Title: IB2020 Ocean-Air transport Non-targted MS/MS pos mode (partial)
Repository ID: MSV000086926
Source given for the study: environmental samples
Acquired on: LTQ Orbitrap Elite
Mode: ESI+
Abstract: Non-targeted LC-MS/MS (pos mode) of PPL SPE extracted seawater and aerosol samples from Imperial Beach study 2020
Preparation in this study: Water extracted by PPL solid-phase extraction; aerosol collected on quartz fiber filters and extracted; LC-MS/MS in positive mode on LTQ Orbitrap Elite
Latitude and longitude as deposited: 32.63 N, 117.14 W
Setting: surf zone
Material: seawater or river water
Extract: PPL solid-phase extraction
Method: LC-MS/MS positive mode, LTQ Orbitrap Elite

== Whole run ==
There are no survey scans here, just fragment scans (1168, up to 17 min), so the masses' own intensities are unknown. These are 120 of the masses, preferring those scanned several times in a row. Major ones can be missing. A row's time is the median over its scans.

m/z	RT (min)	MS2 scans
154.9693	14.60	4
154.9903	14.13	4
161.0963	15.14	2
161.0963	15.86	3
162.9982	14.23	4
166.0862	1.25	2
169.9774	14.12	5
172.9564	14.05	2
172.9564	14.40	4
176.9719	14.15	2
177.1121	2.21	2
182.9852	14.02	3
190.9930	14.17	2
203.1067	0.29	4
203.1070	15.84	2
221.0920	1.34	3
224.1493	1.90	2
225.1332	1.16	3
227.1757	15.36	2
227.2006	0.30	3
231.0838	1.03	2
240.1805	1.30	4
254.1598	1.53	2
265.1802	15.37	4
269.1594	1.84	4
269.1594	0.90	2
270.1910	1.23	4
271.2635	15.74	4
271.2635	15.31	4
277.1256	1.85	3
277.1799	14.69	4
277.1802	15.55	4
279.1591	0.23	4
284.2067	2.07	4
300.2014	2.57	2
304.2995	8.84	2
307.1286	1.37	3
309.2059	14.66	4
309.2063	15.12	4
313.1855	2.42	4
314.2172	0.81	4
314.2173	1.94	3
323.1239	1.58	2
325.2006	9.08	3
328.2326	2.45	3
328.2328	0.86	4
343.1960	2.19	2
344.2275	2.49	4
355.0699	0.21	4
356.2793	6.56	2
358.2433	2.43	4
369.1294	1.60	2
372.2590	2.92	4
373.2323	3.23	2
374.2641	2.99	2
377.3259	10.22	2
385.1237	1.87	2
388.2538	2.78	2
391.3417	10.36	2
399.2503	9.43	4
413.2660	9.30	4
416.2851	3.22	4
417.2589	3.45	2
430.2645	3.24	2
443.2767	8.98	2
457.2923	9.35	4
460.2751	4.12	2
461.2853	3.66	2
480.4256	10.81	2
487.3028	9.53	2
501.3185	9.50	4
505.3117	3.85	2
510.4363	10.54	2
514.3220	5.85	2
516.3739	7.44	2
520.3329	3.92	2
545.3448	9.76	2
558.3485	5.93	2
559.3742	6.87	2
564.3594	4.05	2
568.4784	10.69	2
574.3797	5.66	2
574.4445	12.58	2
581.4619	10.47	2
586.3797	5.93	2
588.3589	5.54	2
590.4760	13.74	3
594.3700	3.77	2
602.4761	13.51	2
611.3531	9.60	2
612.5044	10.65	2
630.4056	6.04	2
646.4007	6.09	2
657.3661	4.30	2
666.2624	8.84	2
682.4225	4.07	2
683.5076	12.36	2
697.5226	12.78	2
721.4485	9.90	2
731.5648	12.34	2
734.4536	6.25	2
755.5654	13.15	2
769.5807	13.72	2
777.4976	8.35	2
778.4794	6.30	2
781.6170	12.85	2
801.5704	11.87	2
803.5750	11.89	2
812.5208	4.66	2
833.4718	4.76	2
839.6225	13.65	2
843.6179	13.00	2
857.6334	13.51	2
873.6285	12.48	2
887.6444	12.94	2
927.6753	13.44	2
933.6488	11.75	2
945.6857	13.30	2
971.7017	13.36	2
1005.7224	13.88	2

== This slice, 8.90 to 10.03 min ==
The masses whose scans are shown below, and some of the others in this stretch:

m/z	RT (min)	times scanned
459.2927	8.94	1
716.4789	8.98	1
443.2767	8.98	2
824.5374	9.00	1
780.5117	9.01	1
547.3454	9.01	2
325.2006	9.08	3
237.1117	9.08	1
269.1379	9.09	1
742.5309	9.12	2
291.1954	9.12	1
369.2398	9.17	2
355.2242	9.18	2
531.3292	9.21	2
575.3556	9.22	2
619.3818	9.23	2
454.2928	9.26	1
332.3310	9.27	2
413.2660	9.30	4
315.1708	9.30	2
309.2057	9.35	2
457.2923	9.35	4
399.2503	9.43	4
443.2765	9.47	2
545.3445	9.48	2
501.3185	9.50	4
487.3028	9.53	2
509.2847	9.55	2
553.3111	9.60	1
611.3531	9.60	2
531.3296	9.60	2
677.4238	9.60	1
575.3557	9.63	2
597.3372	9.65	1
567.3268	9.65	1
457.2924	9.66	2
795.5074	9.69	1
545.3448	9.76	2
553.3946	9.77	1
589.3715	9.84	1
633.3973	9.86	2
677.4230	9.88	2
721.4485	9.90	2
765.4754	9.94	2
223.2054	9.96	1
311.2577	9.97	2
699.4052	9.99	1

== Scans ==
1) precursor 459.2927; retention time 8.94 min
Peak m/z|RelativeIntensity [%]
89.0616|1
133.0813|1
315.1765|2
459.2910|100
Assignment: Ion formula C22H44NaO8+; adduct and structure open. This scan alone may not settle the call.
Peaks:
- 459.2910 = C22H44NaO8+ (precursor)
- 315.1765 = C14H28NaO6+
Structure candidates for C22H44O8 [M+Na]+, most likely first:
- CCCCCCCCCCOCCOCCOCCOCCOCCOCC(=O)O 0.19
- none of these 0.81

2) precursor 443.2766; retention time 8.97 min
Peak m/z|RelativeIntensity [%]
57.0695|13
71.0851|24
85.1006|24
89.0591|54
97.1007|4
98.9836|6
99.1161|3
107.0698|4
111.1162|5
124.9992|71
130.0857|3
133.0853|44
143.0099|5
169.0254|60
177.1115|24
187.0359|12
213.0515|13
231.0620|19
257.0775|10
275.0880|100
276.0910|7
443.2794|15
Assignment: Tentatively CCCCCCCCCCCCOCCOCCOCCOCCOP(=O)(O)O or a related isomer (C20H43O8P, [M+H]+).
Peaks:
- 443.2794 = C20H44O8P+ (precursor)
- 275.0880 = C8H20O8P+
- 257.0775 = C8H18O7P+
- 231.0620 = C6H16O7P+
- 213.0515 = C6H14O6P+
- 187.0359 = C4H12O6P+
- 177.1115 = C8H17O4+
- 169.0254 = C4H10O5P+
- 143.0099 = C2H8O5P+
- 124.9992 = C2H6O4P+
- 111.1162 = C8H15+
- 107.0698 = C4H11O3+
- 98.9836 = H4O4P+
- 89.0591 = C4H9O2+
- 85.1006 = C6H13+
- 71.0851 = C5H11+
- 57.0695 = C4H9+

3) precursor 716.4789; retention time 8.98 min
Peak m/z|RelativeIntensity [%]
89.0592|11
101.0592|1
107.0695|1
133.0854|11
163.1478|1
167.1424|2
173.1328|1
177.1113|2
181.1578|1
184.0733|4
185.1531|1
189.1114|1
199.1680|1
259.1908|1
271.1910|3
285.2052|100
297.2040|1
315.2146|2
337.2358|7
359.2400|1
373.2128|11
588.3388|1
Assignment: Small ions: 89.0592 C4H9O2+.

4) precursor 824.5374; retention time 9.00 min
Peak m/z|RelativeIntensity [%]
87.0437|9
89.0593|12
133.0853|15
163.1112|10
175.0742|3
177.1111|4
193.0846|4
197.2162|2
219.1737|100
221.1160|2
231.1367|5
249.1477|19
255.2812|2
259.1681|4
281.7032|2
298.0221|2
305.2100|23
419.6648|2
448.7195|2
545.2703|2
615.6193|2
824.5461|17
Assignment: Small ions: 163.1112 C11H15O+, 89.0593 C4H9O2+, 87.0437 C4H7O2+.

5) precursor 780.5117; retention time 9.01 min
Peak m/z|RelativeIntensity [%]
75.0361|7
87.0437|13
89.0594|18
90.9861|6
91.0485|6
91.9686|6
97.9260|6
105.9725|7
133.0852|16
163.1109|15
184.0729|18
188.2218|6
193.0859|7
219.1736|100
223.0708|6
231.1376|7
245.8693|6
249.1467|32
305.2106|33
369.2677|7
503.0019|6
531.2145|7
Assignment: Small ions: 163.1109 C11H15O+, 89.0594 C4H9O2+, 87.0437 C4H7O2+. Commonly read as 89.0594 (polyethylene glycol unit), though other structures fit.

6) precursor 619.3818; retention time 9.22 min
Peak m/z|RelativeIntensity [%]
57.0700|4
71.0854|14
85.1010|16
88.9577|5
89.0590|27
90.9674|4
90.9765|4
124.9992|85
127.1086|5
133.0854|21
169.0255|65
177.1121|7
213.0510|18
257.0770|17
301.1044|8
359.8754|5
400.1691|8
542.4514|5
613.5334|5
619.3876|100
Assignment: Formula candidates: C28H60O12P+ 0.60; C33H56NaO9+ 0.28. Top candidate: [M+H]+ of C28H59O12P. If C28H60O12P+: fragments: 301.1044 C10H22O8P+, 257.0770 C8H18O7P+, 213.0510 C6H14O6P+, 177.1121 C8H17O4+, 169.0255 C4H10O5P+, 124.9992 C2H6O4P+, 89.0590 C4H9O2+, 85.1010 C6H13+, 71.0854 C5H11+, 57.0700 C4H9+.

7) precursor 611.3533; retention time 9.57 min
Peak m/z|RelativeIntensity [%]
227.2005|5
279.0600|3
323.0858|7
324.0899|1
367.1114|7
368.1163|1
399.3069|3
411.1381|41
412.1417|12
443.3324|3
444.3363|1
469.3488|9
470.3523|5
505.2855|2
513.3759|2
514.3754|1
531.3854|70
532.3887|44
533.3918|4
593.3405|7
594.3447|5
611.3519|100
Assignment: Tentative composition C27H57NaO11P+.
Peaks:
- 611.3519 = C27H57NaO11P+ (precursor)
- 593.3405 = C27H55NaO10P+
- 531.3854 = C27H56NaO8+
- 469.3488 = C25H50NaO6+
- 443.3324 = C23H48NaO6+
- 411.1381 = C14H29NaO10P+
- 367.1114 = C12H25NaO9P+
- 323.0858 = C10H21NaO8P+
- 279.0600 = C8H17NaO7P+
- 227.2005 = C14H27O2+
Structure candidates for C27H57O11P [M+Na]+, most likely first:
- CCCCCCCCCCCCCOCCOCCOCCOCCOCCOCCOCCOP(=O)(O)O (in silico) 0.14
- none of these 0.86

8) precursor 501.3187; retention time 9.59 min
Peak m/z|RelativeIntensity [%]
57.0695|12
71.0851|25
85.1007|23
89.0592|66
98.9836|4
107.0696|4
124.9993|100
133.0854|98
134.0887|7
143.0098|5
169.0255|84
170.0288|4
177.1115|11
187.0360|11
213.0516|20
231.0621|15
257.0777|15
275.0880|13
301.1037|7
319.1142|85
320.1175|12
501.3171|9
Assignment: Tentatively CCCCCCCCCCCCCOCCOCCOCCOCCOCCOP(=O)(O)O or a related isomer (C23H49O9P, [M+H]+). Class: Organic phosphoric acids and derivatives.
Peaks:
- 501.3171 = C23H50O9P+ (precursor)
- 319.1142 = C10H24O9P+
- 301.1037 = C10H22O8P+
- 275.0880 = C8H20O8P+
- 257.0777 = C8H18O7P+
- 231.0621 = C6H16O7P+
- 213.0516 = C6H14O6P+
- 187.0360 = C4H12O6P+
- 177.1115 = C8H17O4+
- 169.0255 = C4H10O5P+
- 143.0098 = C2H8O5P+
- 124.9993 = C2H6O4P+
- 107.0696 = C4H11O3+
- 98.9836 = H4O4P+
- 89.0592 = C4H9O2+
- 85.1007 = C6H13+
- 71.0851 = C5H11+
- 57.0695 = C4H9+
Structure candidates for C23H49O9P [M+H]+, most likely first:
- CCCCCCCCCCCCCOCCOCCOCCOCCOCCOP(=O)(O)O 0.21
- none of these 0.79

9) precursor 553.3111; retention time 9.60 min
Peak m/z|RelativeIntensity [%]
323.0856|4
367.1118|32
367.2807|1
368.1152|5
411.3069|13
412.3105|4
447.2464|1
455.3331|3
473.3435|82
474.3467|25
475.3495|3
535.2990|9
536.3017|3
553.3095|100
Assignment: Ion C24H51NaO10P+, likely [M+Na]+ of C24H51O10P; structure open.
Peaks:
- 553.3095 = C24H51NaO10P+ (precursor)
- 535.2990 = C24H49NaO9P+
- 473.3435 = C24H50NaO7+
- 411.3069 = C22H44NaO5+
- 367.1118 = C12H25NaO9P+
- 323.0856 = C10H21NaO8P+
Structure candidates for C24H51O10P [M+Na]+, most likely first:
- CCCCCCCCCCCCOCCOCCOCCOCCOCCOCCOP(=O)(O)O (in silico) 0.16
- none of these 0.84

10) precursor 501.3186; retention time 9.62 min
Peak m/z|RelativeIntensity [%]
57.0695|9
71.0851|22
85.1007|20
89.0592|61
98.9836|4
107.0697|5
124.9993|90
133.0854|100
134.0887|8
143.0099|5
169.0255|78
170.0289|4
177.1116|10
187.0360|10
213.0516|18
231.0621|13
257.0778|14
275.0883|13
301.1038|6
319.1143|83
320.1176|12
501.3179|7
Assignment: Tentatively CCCCCCCCCCCCCOCCOCCOCCOCCOCCOP(=O)(O)O or a related isomer (C23H49O9P, [M+H]+). Class: Organic phosphoric acids and derivatives.
Peaks:
- 501.3179 = C23H50O9P+ (precursor)
- 319.1143 = C10H24O9P+
- 301.1038 = C10H22O8P+
- 275.0883 = C8H20O8P+
- 257.0778 = C8H18O7P+
- 231.0621 = C6H16O7P+
- 213.0516 = C6H14O6P+
- 187.0360 = C4H12O6P+
- 177.1116 = C8H17O4+
- 169.0255 = C4H10O5P+
- 143.0099 = C2H8O5P+
- 124.9993 = C2H6O4P+
- 107.0697 = C4H11O3+
- 89.0592 = C4H9O2+
- 85.1007 = C6H13+
- 71.0851 = C5H11+
- 57.0695 = C4H9+
Structure candidates for C23H49O9P [M+H]+, most likely first:
- CCCCCCCCCCCCCOCCOCCOCCOCCOCCOP(=O)(O)O 0.21
- none of these 0.79

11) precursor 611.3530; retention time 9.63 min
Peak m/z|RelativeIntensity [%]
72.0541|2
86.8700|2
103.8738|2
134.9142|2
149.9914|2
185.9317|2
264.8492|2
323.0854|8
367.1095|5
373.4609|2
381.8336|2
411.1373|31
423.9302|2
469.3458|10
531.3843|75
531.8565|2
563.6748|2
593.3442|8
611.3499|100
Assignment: Tentative composition C27H57NaO11P+.
Peaks:
- 611.3499 = C27H57NaO11P+ (precursor)
- 531.3843 = C27H56NaO8+
- 411.1373 = C14H29NaO10P+
Structure candidates for C27H57O11P [M+Na]+, most likely first:
- CCCCCCCCCCCCCOCCOCCOCCOCCOCCOCCOCCOP(=O)(O)O (in silico) 0.14
- none of these 0.86

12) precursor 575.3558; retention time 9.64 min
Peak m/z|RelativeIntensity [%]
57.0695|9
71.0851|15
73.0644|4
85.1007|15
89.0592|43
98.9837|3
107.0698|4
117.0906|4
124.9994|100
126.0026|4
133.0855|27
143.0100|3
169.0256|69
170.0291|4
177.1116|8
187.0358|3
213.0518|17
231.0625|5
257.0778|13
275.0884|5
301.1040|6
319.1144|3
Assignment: Small ions: 89.0592 C4H9O2+, 85.1007 C6H13+, 71.0851 C5H11+, 57.0695 C4H9+. Commonly read as 89.0592 (polyethylene glycol unit), though other structures fit. Formula candidates: C26H56O11P+ 0.19; C31H52NaO8+ 0.18.

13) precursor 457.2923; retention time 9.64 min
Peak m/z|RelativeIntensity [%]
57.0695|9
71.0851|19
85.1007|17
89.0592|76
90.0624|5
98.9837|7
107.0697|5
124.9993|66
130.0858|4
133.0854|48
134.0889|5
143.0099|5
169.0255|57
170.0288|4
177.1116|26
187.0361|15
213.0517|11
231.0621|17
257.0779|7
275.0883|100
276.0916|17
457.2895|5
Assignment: Tentatively CCCCCCCCCCCCCOCCOCCOCCOCCOP(=O)(O)O or a related isomer (C21H45O8P, [M+H]+). Class: Organic phosphoric acids and derivatives.
Peaks:
- 457.2895 = C21H46O8P+ (precursor)
- 275.0883 = C8H20O8P+
- 257.0779 = C8H18O7P+
- 231.0621 = C6H16O7P+
- 213.0517 = C6H14O6P+
- 187.0361 = C4H12O6P+
- 177.1116 = C8H17O4+
- 169.0255 = C4H10O5P+
- 143.0099 = C2H8O5P+
- 124.9993 = C2H6O4P+
- 107.0697 = C4H11O3+
- 98.9837 = H4O4P+
- 89.0592 = C4H9O2+
- 85.1007 = C6H13+
- 71.0851 = C5H11+
- 57.0695 = C4H9+
Structure candidates for C21H45O8P [M+H]+, most likely first:
- CCCCCCCCCCCCCOCCOCCOCCOCCOP(=O)(O)O 0.32
- CC(C)CCCCCCCCCCOCCOCCOCCOCCOP(=O)(O)O (in silico) 0.03
- none of these 0.65

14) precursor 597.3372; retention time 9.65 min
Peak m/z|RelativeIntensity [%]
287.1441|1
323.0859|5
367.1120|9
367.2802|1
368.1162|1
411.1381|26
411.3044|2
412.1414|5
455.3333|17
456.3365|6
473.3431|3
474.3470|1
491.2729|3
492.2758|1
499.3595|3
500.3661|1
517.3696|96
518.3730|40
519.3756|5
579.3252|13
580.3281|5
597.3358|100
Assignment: Mass differences fit H2O to 579.3252, HPO3 to 517.3696.

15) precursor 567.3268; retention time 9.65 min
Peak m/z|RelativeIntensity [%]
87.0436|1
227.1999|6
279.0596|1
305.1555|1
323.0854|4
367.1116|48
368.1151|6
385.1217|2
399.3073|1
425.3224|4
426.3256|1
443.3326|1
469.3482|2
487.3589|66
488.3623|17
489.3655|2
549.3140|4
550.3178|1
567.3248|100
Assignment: Tentative composition C25H53NaO10P+.
Peaks:
- 567.3248 = C25H53NaO10P+ (precursor)
- 549.3140 = C25H51NaO9P+
- 487.3589 = C25H52NaO7+
- 425.3224 = C23H46NaO5+
- 367.1116 = C12H25NaO9P+
- 323.0854 = C10H21NaO8P+
- 227.1999 = C14H27O2+
Structure candidates for C25H53O10P [M+Na]+, most likely first:
- CCCCCCCCCCCCCOCCOCCOCCOCCOCCOCCOP(=O)(O)O 0.33
- CC(C)CCCCCCCCCCOCCOCCOCCOCCOCCOCCOP(=O)(O)O 0.05
- none of these 0.62

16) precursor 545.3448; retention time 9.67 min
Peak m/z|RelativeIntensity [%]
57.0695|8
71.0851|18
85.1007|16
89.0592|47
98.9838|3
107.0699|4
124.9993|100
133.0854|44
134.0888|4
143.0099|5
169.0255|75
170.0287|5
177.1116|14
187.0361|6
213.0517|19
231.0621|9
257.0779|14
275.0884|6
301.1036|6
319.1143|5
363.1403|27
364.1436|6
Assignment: Tentatively CCCCCCCCCCCCCOCCOCCOCCOCCOCCOCCOP(=O)(O)O or a related isomer (C25H53O10P, [M+H]+). Class: Organic phosphoric acids and derivatives.
Peaks:
- 363.1403 = C12H28O10P+
- 319.1143 = C10H24O9P+
- 301.1036 = C10H22O8P+
- 275.0884 = C8H20O8P+
- 257.0779 = C8H18O7P+
- 231.0621 = C6H16O7P+
- 213.0517 = C6H14O6P+
- 187.0361 = C4H12O6P+
- 177.1116 = C8H17O4+
- 169.0255 = C4H10O5P+
- 143.0099 = C2H8O5P+
- 124.9993 = C2H6O4P+
- 89.0592 = C4H9O2+
- 85.1007 = C6H13+
- 71.0851 = C5H11+
- 57.0695 = C4H9+
Structure candidates for C25H53O10P [M+H]+, most likely first:
- CCCCCCCCCCCCCOCCOCCOCCOCCOCCOCCOP(=O)(O)O 0.18
- CC(C)CCCCCCCCCCOCCOCCOCCOCCOCCOCCOP(=O)(O)O 0.08
- none of these 0.74

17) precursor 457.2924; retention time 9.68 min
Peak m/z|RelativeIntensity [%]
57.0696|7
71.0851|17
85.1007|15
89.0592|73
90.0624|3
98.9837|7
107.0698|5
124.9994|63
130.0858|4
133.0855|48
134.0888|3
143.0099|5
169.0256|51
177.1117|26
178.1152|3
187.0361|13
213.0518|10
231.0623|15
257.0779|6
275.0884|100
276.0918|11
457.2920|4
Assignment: Tentatively CCCCCCCCCCCCCOCCOCCOCCOCCOP(=O)(O)O or a related isomer (C21H45O8P, [M+H]+). Class: Organic phosphoric acids and derivatives.
Peaks:
- 457.2920 = C21H46O8P+ (precursor)
- 275.0884 = C8H20O8P+
- 257.0779 = C8H18O7P+
- 231.0623 = C6H16O7P+
- 213.0518 = C6H14O6P+
- 187.0361 = C4H12O6P+
- 177.1117 = C8H17O4+
- 169.0256 = C4H10O5P+
- 143.0099 = C2H8O5P+
- 124.9994 = C2H6O4P+
- 107.0698 = C4H11O3+
- 98.9837 = H4O4P+
- 89.0592 = C4H9O2+
- 85.1007 = C6H13+
- 71.0851 = C5H11+
- 57.0696 = C4H9+
Structure candidates for C21H45O8P [M+H]+, most likely first:
- CCCCCCCCCCCCCOCCOCCOCCOCCOP(=O)(O)O 0.32
- CC(C)CCCCCCCCCCOCCOCCOCCOCCOP(=O)(O)O (in silico) 0.03
- none of these 0.65

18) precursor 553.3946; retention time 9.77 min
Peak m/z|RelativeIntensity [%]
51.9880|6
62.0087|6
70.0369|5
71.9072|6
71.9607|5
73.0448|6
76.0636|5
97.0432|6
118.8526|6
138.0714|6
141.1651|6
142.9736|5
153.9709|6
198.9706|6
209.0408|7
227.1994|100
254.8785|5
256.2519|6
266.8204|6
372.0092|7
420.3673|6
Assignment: Tentative composition C28H57O10+.
Peaks:
- 227.1994 = C14H27O2+
Structure candidates for C28H56O10 [M+H]+, most likely first:
- CCCCCCCCCCCC(=O)OCCOCCOCCOCCOCCOCCOCCOCCO 0.37
- none of these 0.63

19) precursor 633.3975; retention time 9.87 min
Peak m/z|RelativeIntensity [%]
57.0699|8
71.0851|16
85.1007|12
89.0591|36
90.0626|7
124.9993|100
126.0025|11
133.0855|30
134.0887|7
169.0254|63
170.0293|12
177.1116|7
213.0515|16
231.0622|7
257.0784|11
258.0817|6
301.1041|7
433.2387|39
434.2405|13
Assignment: Small ions: 89.0591 C4H9O2+, 85.1007 C6H13+, 71.0851 C5H11+, 57.0699 C4H9+. Commonly read as 89.0591 (polyethylene glycol unit), though other structures fit.

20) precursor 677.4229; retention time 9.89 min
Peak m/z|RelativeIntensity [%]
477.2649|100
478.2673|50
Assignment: Ion formula C31H66O13P+; adduct and structure open. This scan alone may not settle the call.

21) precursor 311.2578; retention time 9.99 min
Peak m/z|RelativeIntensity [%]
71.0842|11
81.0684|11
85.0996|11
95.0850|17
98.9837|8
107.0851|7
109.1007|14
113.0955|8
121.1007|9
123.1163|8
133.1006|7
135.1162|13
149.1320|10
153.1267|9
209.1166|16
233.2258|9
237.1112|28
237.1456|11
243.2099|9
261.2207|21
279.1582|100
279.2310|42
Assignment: Ion C19H35O3+, likely [M+H]+ of C19H34O3; structure open.

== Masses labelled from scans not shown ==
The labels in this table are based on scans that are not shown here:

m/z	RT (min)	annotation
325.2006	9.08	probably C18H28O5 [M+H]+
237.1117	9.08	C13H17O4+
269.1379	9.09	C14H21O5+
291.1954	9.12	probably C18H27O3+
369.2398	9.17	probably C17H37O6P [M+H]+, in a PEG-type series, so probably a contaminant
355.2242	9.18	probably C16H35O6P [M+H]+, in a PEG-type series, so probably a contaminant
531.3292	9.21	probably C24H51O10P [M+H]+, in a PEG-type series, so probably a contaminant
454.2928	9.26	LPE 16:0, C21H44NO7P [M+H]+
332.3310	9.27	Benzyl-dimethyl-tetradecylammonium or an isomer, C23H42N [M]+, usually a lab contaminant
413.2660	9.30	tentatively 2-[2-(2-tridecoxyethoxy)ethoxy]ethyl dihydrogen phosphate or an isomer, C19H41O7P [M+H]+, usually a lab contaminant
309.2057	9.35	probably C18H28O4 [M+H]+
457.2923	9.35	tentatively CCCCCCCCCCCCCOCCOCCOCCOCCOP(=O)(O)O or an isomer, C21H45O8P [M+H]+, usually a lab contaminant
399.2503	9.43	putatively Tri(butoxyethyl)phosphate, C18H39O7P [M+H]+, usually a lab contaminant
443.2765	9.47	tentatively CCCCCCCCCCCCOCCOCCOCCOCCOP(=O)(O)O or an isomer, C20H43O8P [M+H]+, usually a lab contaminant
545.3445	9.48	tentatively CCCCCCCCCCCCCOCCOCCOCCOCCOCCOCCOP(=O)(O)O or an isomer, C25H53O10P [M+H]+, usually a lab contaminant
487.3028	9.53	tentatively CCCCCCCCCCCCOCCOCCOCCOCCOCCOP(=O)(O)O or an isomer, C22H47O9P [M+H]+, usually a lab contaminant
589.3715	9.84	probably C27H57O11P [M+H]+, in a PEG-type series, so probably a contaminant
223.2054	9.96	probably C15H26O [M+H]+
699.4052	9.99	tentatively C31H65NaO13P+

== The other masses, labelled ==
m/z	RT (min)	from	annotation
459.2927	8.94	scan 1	probably C22H44NaO8+
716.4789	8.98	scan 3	unlabelled
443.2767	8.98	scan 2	tentatively CCCCCCCCCCCCOCCOCCOCCOCCOP(=O)(O)O or an isomer, C20H43O8P [M+H]+, usually a lab contaminant
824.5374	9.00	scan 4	unlabelled
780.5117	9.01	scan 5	unlabelled
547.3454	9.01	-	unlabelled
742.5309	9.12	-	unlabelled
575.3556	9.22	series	likely an ethoxylated polymer, one of a series 44.026 Da apart in neutral mass
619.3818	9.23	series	likely an ethoxylated polymer, one of a series 44.026 Da apart in neutral mass
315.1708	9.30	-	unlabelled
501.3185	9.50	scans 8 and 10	tentatively CCCCCCCCCCCCCOCCOCCOCCOCCOCCOP(=O)(O)O or an isomer, C23H49O9P [M+H]+, usually a lab contaminant
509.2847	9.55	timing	probably [M+Na]+ of the molecule that gives 487.3028 (tentatively CCCCCCCCCCCCOCCOCCOCCOCCOCCOP(=O)(O)O or an isomer), usually a lab contaminant
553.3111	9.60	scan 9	probably C24H51O10P [M+Na]+
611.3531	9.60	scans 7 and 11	tentatively C27H57NaO11P+
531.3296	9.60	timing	probably [M+H]+ of the molecule that gives 553.3111 (C24H51O10P)
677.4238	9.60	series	likely an ethoxylated polymer, one of a series 44.026 Da apart in neutral mass
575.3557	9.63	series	likely an ethoxylated polymer, one of a series 44.026 Da apart in neutral mass
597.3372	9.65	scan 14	unlabelled
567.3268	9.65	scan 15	tentatively C25H53NaO10P+
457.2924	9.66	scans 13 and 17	tentatively CCCCCCCCCCCCCOCCOCCOCCOCCOP(=O)(O)O or an isomer, C21H45O8P [M+H]+, usually a lab contaminant
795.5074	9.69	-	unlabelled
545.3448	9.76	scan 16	tentatively CCCCCCCCCCCCCOCCOCCOCCOCCOCCOCCOP(=O)(O)O or an isomer, C25H53O10P [M+H]+, usually a lab contaminant
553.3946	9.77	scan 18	tentatively C28H57O10+
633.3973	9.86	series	likely an ethoxylated polymer, one of a series 44.026 Da apart in neutral mass
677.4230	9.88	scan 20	probably C31H66O13P+, in a PEG-type series, so probably a contaminant
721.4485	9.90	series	likely an ethoxylated polymer, one of a series 44.026 Da apart in neutral mass
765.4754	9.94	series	likely an ethoxylated polymer, one of a series 44.026 Da apart in neutral mass
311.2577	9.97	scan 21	probably C19H34O3 [M+H]+

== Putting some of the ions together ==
- At 9.53 min, 2 masses probably come from one molecule, tentatively CCCCCCCCCCCCOCCOCCOCCOCCOCCOP(=O)(O)O or an isomer (C22H47O9P), usually a lab contaminant: 487.3028 [M+H]+ and 509.2847 [M+Na]+.
- At 9.60 min, 2 masses probably come from one molecule, C24H51O10P: 553.3111 [M+Na]+ and 531.3296 [M+H]+.